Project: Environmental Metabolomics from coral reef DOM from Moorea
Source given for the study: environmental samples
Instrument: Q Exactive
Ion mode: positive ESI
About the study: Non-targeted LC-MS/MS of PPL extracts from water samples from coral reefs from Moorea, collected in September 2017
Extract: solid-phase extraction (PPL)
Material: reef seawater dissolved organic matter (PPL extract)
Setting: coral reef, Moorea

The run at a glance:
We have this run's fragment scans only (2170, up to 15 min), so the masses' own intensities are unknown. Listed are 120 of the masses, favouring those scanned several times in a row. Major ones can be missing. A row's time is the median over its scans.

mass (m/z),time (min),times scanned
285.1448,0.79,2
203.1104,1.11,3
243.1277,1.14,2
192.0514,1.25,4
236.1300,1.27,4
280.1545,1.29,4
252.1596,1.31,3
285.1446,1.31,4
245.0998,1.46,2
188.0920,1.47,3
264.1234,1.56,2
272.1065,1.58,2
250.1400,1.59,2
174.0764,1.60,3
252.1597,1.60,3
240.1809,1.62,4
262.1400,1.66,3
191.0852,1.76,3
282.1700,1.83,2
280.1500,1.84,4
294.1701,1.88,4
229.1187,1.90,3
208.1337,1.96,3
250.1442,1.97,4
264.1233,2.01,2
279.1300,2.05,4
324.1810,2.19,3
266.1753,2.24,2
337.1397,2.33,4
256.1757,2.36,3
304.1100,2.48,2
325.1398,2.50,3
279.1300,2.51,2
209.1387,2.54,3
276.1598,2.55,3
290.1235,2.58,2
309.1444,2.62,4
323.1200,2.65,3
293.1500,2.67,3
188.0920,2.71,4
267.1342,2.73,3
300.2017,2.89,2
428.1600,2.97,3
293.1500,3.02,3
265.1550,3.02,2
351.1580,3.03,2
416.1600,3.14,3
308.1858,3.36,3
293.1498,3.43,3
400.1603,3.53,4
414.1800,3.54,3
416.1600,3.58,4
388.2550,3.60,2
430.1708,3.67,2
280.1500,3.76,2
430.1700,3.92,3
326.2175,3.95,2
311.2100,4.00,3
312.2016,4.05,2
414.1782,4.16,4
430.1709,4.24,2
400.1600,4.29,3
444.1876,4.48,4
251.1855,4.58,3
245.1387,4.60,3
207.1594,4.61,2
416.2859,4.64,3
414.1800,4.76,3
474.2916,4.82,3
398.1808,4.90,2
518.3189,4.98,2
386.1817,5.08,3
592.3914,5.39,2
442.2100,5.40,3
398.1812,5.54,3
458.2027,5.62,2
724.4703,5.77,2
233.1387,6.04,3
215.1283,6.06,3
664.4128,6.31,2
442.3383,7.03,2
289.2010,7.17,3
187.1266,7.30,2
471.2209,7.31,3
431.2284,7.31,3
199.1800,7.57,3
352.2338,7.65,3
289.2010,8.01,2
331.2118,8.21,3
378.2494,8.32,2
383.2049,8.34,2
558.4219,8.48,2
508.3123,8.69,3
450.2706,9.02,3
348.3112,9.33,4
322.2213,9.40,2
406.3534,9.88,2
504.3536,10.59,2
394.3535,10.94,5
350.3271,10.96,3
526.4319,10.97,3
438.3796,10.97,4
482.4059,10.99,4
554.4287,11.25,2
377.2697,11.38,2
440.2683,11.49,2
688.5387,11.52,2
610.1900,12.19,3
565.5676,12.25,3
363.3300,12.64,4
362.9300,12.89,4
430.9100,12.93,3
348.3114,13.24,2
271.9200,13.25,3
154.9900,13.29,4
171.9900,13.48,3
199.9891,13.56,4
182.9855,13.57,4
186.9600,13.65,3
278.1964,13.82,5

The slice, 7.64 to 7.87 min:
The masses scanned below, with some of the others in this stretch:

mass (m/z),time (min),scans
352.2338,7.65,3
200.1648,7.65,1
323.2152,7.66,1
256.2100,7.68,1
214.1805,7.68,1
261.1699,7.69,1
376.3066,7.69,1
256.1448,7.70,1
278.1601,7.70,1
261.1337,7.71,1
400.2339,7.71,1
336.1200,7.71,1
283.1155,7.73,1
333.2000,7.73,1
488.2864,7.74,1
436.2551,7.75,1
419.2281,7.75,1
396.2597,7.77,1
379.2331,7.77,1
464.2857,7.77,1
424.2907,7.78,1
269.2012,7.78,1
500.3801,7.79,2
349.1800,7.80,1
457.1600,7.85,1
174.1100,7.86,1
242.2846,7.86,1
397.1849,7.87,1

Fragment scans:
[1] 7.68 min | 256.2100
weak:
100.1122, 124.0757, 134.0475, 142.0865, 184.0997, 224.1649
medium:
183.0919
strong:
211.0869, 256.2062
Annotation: Low-mass fragments fit 100.1122 C6H14N+. Formula: undetermined. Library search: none.

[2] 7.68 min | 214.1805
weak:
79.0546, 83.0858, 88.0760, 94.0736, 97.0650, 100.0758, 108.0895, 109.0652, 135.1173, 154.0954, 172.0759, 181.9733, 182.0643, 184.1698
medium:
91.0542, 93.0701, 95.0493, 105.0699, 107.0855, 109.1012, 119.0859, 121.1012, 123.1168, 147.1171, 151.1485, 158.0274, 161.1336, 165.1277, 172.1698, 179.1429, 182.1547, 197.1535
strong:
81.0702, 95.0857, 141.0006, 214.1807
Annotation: C12H24NO2+; most likely C12H23NO2 as [M+H]+. No structure assigned. Estimated probability 0.93.
Peaks: 79.0546 C6H7+ | 81.0702 C6H9+ | 83.0858 C6H11+ | 88.0760 C4H10NO+ | 91.0542 C7H7+ | 93.0701 C7H9+ | 95.0493 C6H7O+ | 95.0857 C7H11+ | 97.0650 C6H9O+ | 100.0758 C5H10NO+ | 105.0699 C8H9+ | 107.0855 C8H11+ | 109.0652 C7H9O+ | 109.1012 C8H13+ | 119.0859 C9H11+ | 121.1012 C9H13+ | 123.1168 C9H15+ loss of C3H9NO2 | 135.1173 C10H15+ | 147.1171 C11H15+ | 151.1485 C11H19+ loss of CH5NO2 | 161.1336 C12H17+ loss of 2 H2O + NH3 | 165.1277 C11H17O+ | 172.1698 C10H22NO+ loss of C2H2O | 179.1429 C12H19O+ loss of H2O + NH3 | 182.1547 C11H20NO+ loss of CH4O | 184.1698 C11H22NO+ loss of CH2O | 197.1535 C12H21O2+ loss of NH3 | 214.1807 precursor

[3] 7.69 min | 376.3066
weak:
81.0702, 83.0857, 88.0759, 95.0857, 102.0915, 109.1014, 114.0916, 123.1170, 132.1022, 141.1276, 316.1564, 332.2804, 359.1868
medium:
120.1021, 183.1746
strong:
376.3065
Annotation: C20H42NO5+; most likely C20H42NO5 as [M]+. No structure assigned. Estimated probability 0.72.
Peaks: 81.0702 C6H9+ | 88.0759 C4H10NO+ | 95.0857 C7H11+ | 102.0915 C5H12NO+ | 109.1014 C8H13+ | 120.1021 C5H14NO2+ | 123.1170 C9H15+ | 132.1022 C6H14NO2+ | 141.1276 C9H17O+ | 183.1746 C12H23O+ | 332.2804 C18H38NO4+ loss of C2H4O | 376.3065 precursor

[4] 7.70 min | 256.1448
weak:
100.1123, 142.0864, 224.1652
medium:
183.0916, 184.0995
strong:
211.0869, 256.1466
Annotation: C15H18N3O+; most likely C15H17N3O as [M+H]+. No structure assigned. Estimated probability 0.74.
Peaks: 183.0916 C12H11N2+ loss of C3H7NO | 211.0869 C13H11N2O+ loss of C2H7N | 256.1466 precursor

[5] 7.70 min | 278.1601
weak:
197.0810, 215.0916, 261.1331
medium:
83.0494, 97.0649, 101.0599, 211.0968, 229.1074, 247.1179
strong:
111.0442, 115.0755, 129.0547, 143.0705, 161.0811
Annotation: Ion formula C12H24NO6+; adduct and structure open. Estimated probability 1.00.
Peaks: 83.0494 C5H7O+ | 97.0649 C6H9O+ | 101.0599 C5H9O2+ | 111.0442 C6H7O2+ | 115.0755 C6H11O2+ | 129.0547 C6H9O3+ | 143.0705 C7H11O3+ | 161.0811 C7H13O4+ | 211.0968 C11H15O4+ | 215.0916 C10H15O5+ | 229.1074 C11H17O5+ | 247.1179 C11H19O6+ loss of CH5N | 261.1331 C12H21O6+ loss of NH3

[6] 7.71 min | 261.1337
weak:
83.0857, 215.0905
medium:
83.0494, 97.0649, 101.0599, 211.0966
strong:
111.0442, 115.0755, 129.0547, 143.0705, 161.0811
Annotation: C12H21O6+; most likely C12H20O6 as [M+H]+. No structure assigned. Estimated probability 0.90.
Peaks: 83.0494 C5H7O+ | 97.0649 C6H9O+ | 101.0599 C5H9O2+ | 111.0442 C6H7O2+ | 115.0755 C6H11O2+ | 129.0547 C6H9O3+ | 143.0705 C7H11O3+ | 161.0811 C7H13O4+ | 211.0966 C11H15O4+

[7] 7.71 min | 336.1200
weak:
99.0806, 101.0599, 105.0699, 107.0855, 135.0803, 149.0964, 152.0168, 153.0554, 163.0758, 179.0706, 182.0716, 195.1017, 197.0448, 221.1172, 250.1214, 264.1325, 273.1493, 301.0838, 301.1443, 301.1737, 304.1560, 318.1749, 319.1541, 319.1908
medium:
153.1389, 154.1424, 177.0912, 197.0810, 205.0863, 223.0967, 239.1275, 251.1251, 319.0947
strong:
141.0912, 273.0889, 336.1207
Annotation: Probably not a sample metabolite as such: calcium adduct ion, CaC11H24N2O7+. Estimated probability 0.53.

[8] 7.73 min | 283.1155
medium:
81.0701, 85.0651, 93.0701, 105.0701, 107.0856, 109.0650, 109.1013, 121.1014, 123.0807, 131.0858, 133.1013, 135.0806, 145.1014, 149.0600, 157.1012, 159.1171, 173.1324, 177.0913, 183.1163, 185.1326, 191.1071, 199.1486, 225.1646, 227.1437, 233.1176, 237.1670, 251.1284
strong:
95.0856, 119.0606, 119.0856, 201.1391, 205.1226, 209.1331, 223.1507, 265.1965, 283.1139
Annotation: Comes out with scan 6, and the two masses fit one molecule, C12H20O6, as [M+H]+ there and [M+Na]+ here. That would make the ion C12H20NaO6+.

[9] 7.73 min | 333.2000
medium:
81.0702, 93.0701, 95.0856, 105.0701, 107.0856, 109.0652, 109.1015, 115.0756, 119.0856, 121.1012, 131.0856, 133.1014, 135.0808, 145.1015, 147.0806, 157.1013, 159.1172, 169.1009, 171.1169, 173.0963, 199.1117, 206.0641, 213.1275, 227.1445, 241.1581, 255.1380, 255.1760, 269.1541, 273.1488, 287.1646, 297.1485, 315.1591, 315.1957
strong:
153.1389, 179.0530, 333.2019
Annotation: Low-mass fragments fit 171.1169 C13H15+, 169.1009 C13H13+, 159.1172 C12H15+, 157.1013 C12H13+, 153.1389 C9H17N2+, 145.1015 C11H13+, 135.0808 C9H11O+, 133.1014 C10H13+, 131.0856 C10H11+, 121.1012 C9H13+, 119.0856 C9H11+, 115.0756 C6H11O2+, 109.1015 C8H13+, 109.0652 C7H9O+, 107.0856 C8H11+, 105.0701 C8H9+, 95.0856 C7H11+, 93.0701 C7H9+, 81.0702 C6H9+. Formula: undetermined. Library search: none.

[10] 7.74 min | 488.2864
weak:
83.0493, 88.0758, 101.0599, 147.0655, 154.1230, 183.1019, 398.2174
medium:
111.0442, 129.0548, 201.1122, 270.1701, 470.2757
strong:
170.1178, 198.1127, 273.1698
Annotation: Tentative composition C24H42NO9+. Estimated probability 0.68.
Peaks: 88.0758 C4H10NO+ | 101.0599 C5H9O2+ | 111.0442 C6H7O2+ | 129.0548 C6H9O3+ | 147.0655 C6H11O4+ | 170.1178 C9H16NO2+ | 183.1019 C10H15O3+ | 198.1127 C10H16NO3+ | 201.1122 C10H17O4+ | 270.1701 C14H24NO4+ | 273.1698 C14H25O5+ | 398.2174 C20H32NO7+ loss of C4H10O2 | 470.2757 C24H40NO8+ loss of H2O

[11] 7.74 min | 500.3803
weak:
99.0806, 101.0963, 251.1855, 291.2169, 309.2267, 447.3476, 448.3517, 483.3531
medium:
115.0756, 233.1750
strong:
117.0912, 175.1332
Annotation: [M+NH4]+ of C24H50O9, probably PPG (8), CC(O)COC(C)COC(C)COC(C)COC(C)COC(C)COC(C)COC(C)CO. Estimated probability 0.77. Likely class: Organooxygen compounds.
Peaks: 99.0806 C6H11O+ | 115.0756 C6H11O2+ | 117.0912 C6H13O2+ | 175.1332 C9H19O3+ | 233.1750 C12H25O4+ | 483.3531 C24H51O9+ loss of NH3
Structure candidates for C24H50O9 [M+NH4]+, most likely first: 0.77 PPG (8), CC(O)COC(C)COC(C)COC(C)COC(C)COC(C)COC(C)COC(C)CO | 0.05 OCCCOCCCOCCCOCCCOCCCOCCCOCCCOCCCO | 0.04 CC(O)COC(C)COC(C)COC(C)COCC(C)OCC(C)OCC(C)OCC(C)O | 0.14 something else

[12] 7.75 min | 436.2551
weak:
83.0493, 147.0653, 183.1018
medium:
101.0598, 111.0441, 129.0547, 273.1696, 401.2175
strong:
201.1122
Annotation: Ion formula C20H38NO9+; adduct and structure open. Estimated probability 1.00. Likely class: Hydroxy acids and derivatives.
Peaks: 101.0598 C5H9O2+ | 111.0441 C6H7O2+ | 129.0547 C6H9O3+ | 183.1018 C10H15O3+ | 201.1122 C10H17O4+ | 273.1696 C14H25O5+ | 401.2175 C20H33O8+ loss of H2O + NH3

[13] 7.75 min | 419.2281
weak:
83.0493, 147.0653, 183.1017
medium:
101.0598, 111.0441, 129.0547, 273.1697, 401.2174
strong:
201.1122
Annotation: Formula C20H34O9, ion [M+H]+. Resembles (AA-BD)2 linear (C(CCC(=O)OCCCCO)CC(=O)OCCCCOC(=O)CCCCC(=O)O) but not peak for peak; possibly an isomer.
Peaks: 83.0493 C5H7O+ | 101.0598 C5H9O2+ | 111.0441 C6H7O2+ | 129.0547 C6H9O3+ | 147.0653 C6H11O4+ | 183.1017 C10H15O3+ | 201.1122 C10H17O4+ | 401.2174 C20H33O8+ loss of H2O

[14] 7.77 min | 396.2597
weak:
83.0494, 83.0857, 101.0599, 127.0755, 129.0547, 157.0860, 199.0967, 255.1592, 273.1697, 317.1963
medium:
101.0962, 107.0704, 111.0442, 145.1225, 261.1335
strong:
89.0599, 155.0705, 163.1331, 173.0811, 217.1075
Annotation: C18H38NO8+; most likely C18H34O8 as [M+NH4]+. No structure assigned. Estimated probability 1.00.
Peaks: 83.0494 C5H7O+ | 89.0599 C4H9O2+ | 101.0599 C5H9O2+ | 101.0962 C6H13O+ | 107.0704 C4H11O3+ | 111.0442 C6H7O2+ | 129.0547 C6H9O3+ | 145.1225 C8H17O2+ | 155.0705 C8H11O3+ | 157.0860 C8H13O3+ | 163.1331 C8H19O3+ | 173.0811 C8H13O4+ | 199.0967 C10H15O4+ | 217.1075 C10H17O5+ | 317.1963 C16H29O6+
Structure candidates for C18H34O8 [M+NH4]+, most likely first: 0.19 CCCCOCCOCCOC(=O)CCCCC(=O)OCCOCCO (in silico) | 0.81 something else

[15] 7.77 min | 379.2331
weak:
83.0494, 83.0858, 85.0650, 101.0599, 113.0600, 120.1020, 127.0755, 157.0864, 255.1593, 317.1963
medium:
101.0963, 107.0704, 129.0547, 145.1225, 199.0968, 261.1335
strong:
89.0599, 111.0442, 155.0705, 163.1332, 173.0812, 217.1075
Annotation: Appears at about the same time as scan 14, and the two masses fit one molecule, C18H34O8, as [M+NH4]+ there and [M+H]+ here. That would make the ion C18H35O8+.
Peaks: 83.0494 C5H7O+ | 83.0858 C6H11+ | 89.0599 C4H9O2+ | 101.0599 C5H9O2+ | 101.0963 C6H13O+ | 107.0704 C4H11O3+ | 111.0442 C6H7O2+ | 129.0547 C6H9O3+ | 145.1225 C8H17O2+ | 155.0705 C8H11O3+ | 157.0864 C8H13O3+ | 163.1332 C8H19O3+ | 173.0812 C8H13O4+ | 199.0968 C10H15O4+ | 217.1075 C10H17O5+ | 261.1335 C12H21O6+
Structure candidates for C18H34O8 [M+H]+, most likely first: 0.17 CCCCOCCOCCOC(=O)CCCCC(=O)OCCOCCO (in silico) | 0.04 CCCCOCCOCCOCCOCCOC(=O)CCCCC(=O)O | 0.79 something else

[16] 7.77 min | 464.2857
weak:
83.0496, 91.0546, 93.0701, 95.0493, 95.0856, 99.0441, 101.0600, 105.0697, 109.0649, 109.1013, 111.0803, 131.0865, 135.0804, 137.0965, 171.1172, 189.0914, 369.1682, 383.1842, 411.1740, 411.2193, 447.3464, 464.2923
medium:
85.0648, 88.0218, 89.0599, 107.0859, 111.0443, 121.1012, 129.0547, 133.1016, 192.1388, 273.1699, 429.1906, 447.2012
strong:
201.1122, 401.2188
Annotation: Tentative composition C22H42NO9+. This spectrum alone may not be enough to confirm it. Estimated probability 0.52.
Peaks: 83.0496 C5H7O+ | 85.0648 C5H9O+ | 89.0599 C4H9O2+ | 91.0546 C7H7+ | 93.0701 C7H9+ | 95.0493 C6H7O+ | 95.0856 C7H11+ | 99.0441 C5H7O2+ | 101.0600 C5H9O2+ | 105.0697 C8H9+ | 107.0859 C8H11+ | 109.0649 C7H9O+ | 109.1013 C8H13+ | 111.0443 C6H7O2+ | 111.0803 C7H11O+ | 121.1012 C9H13+ | 129.0547 C6H9O3+ | 131.0865 C10H11+ | 133.1016 C10H13+ | 135.0804 C9H11O+ | 137.0965 C9H13O+ | 171.1172 C13H15+ | 189.0914 C12H13O2+ | 192.1388 C12H18NO+ | 201.1122 C10H17O4+ | 273.1699 C14H25O5+ | 401.2188 C20H33O8+

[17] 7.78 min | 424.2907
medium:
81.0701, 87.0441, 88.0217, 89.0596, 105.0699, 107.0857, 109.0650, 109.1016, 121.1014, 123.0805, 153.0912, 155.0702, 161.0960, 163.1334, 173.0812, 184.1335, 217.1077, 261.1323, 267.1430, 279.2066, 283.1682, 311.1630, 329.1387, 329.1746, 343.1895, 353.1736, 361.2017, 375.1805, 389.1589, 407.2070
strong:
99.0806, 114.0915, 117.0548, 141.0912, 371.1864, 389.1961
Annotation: Low-mass fragments fit 173.0812 C8H13O4+, 163.1334 C8H19O3+, 161.0960 C11H13O+, 155.0702 C8H11O3+, 141.0912 C8H13O2+, 123.0805 C8H11O+, 121.1014 C9H13+, 117.0548 C5H9O3+, 114.0915 C6H12NO+, 109.1016 C8H13+, 109.0650 C7H9O+, 107.0857 C8H11+, 105.0699 C8H9+, 99.0806 C6H11O+, 89.0596 C4H9O2+, 87.0441 C4H7O2+, 81.0701 C6H9+. Formula: undetermined. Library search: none.

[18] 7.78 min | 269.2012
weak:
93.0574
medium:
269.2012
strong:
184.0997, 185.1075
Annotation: 6PPD, C18H24N2, [M+H]+, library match (level 2). SMILES CC(C)CC(C)Nc1ccc(Nc2ccccc2)cc1.
Peaks: 184.0997 C12H12N2+• | 185.1075 C12H13N2+ loss of C6H12 | 269.2012 precursor

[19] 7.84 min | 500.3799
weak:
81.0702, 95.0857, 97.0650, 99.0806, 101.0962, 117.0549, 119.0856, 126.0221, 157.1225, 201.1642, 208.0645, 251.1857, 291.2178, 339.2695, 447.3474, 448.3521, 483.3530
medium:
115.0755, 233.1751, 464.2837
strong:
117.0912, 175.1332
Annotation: [M+NH4]+ of C24H50O9, probably PPG (8), CC(O)COC(C)COC(C)COC(C)COC(C)COC(C)COC(C)COC(C)CO. Estimated probability 0.75. Likely class: Organooxygen compounds.
Peaks: 99.0806 C6H11O+ | 115.0755 C6H11O2+ | 117.0912 C6H13O2+ | 175.1332 C9H19O3+ | 233.1751 C12H25O4+ | 483.3530 C24H51O9+ loss of NH3
Structure candidates for C24H50O9 [M+NH4]+, most likely first: 0.75 PPG (8), CC(O)COC(C)COC(C)COC(C)COC(C)COC(C)COC(C)COC(C)CO | 0.05 OCCCOCCCOCCCOCCCOCCCOCCCOCCCOCCCO | 0.04 CC(O)COC(C)COC(C)COC(C)COCC(C)OCC(C)OCC(C)OCC(C)O | 0.16 something else

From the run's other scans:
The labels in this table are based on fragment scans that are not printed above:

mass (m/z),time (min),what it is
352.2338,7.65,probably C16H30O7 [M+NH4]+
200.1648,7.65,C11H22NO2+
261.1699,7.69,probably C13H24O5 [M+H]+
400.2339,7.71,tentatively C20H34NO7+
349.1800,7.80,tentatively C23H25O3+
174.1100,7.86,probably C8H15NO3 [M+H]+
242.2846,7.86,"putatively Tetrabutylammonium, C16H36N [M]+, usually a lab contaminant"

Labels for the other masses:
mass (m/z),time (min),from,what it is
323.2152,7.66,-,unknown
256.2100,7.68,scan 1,unknown
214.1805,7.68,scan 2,probably C12H23NO2 [M+H]+
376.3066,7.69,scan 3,probably C20H42NO5 [M]+
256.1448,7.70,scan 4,probably C15H17N3O [M+H]+
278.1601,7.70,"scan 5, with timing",probably [M+NH4]+ of the molecule that gives 261.1337 (C12H20O6)
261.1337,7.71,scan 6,probably C12H20O6 [M+H]+
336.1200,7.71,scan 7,probably a calcium adduct ion
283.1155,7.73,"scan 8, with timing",probably [M+Na]+ of the molecule that gives 261.1337 (C12H20O6)
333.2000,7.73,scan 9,unknown
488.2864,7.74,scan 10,tentatively C24H42NO9+
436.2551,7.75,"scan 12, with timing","probably [M+NH4]+ of the molecule that gives 419.2281 (tentatively (AA-BD)2 linear or an isomer), usually a lab contaminant"
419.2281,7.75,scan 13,"tentatively (AA-BD)2 linear or an isomer, C20H34O9 [M+H]+, usually a lab contaminant"
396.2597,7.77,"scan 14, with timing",probably [M+NH4]+ of the molecule that gives 379.2331 (C18H34O8)
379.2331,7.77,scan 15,probably C18H34O8 [M+H]+
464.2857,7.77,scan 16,tentatively C22H42NO9+
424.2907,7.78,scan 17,unknown
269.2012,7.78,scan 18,"putatively 6PPD, C18H24N2 [M+H]+, usually a lab contaminant"
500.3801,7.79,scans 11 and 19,"likely PPG (8), C24H50O9 [M+NH4]+, usually a lab contaminant"
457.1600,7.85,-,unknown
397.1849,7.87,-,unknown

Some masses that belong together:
- At 7.71 min, 3 masses probably come from one molecule, C12H20O6: 261.1337 [M+H]+, 283.1155 [M+Na]+ and 278.1601 [M+NH4]+.
- At 7.75 min, 2 masses probably come from one molecule, tentatively (AA-BD)2 linear or an isomer (C20H34O9), usually a lab contaminant: 419.2281 [M+H]+ and 436.2551 [M+NH4]+.
- At 7.77 min, 2 masses probably come from one molecule, C18H34O8: 379.2331 [M+H]+ and 396.2597 [M+NH4]+.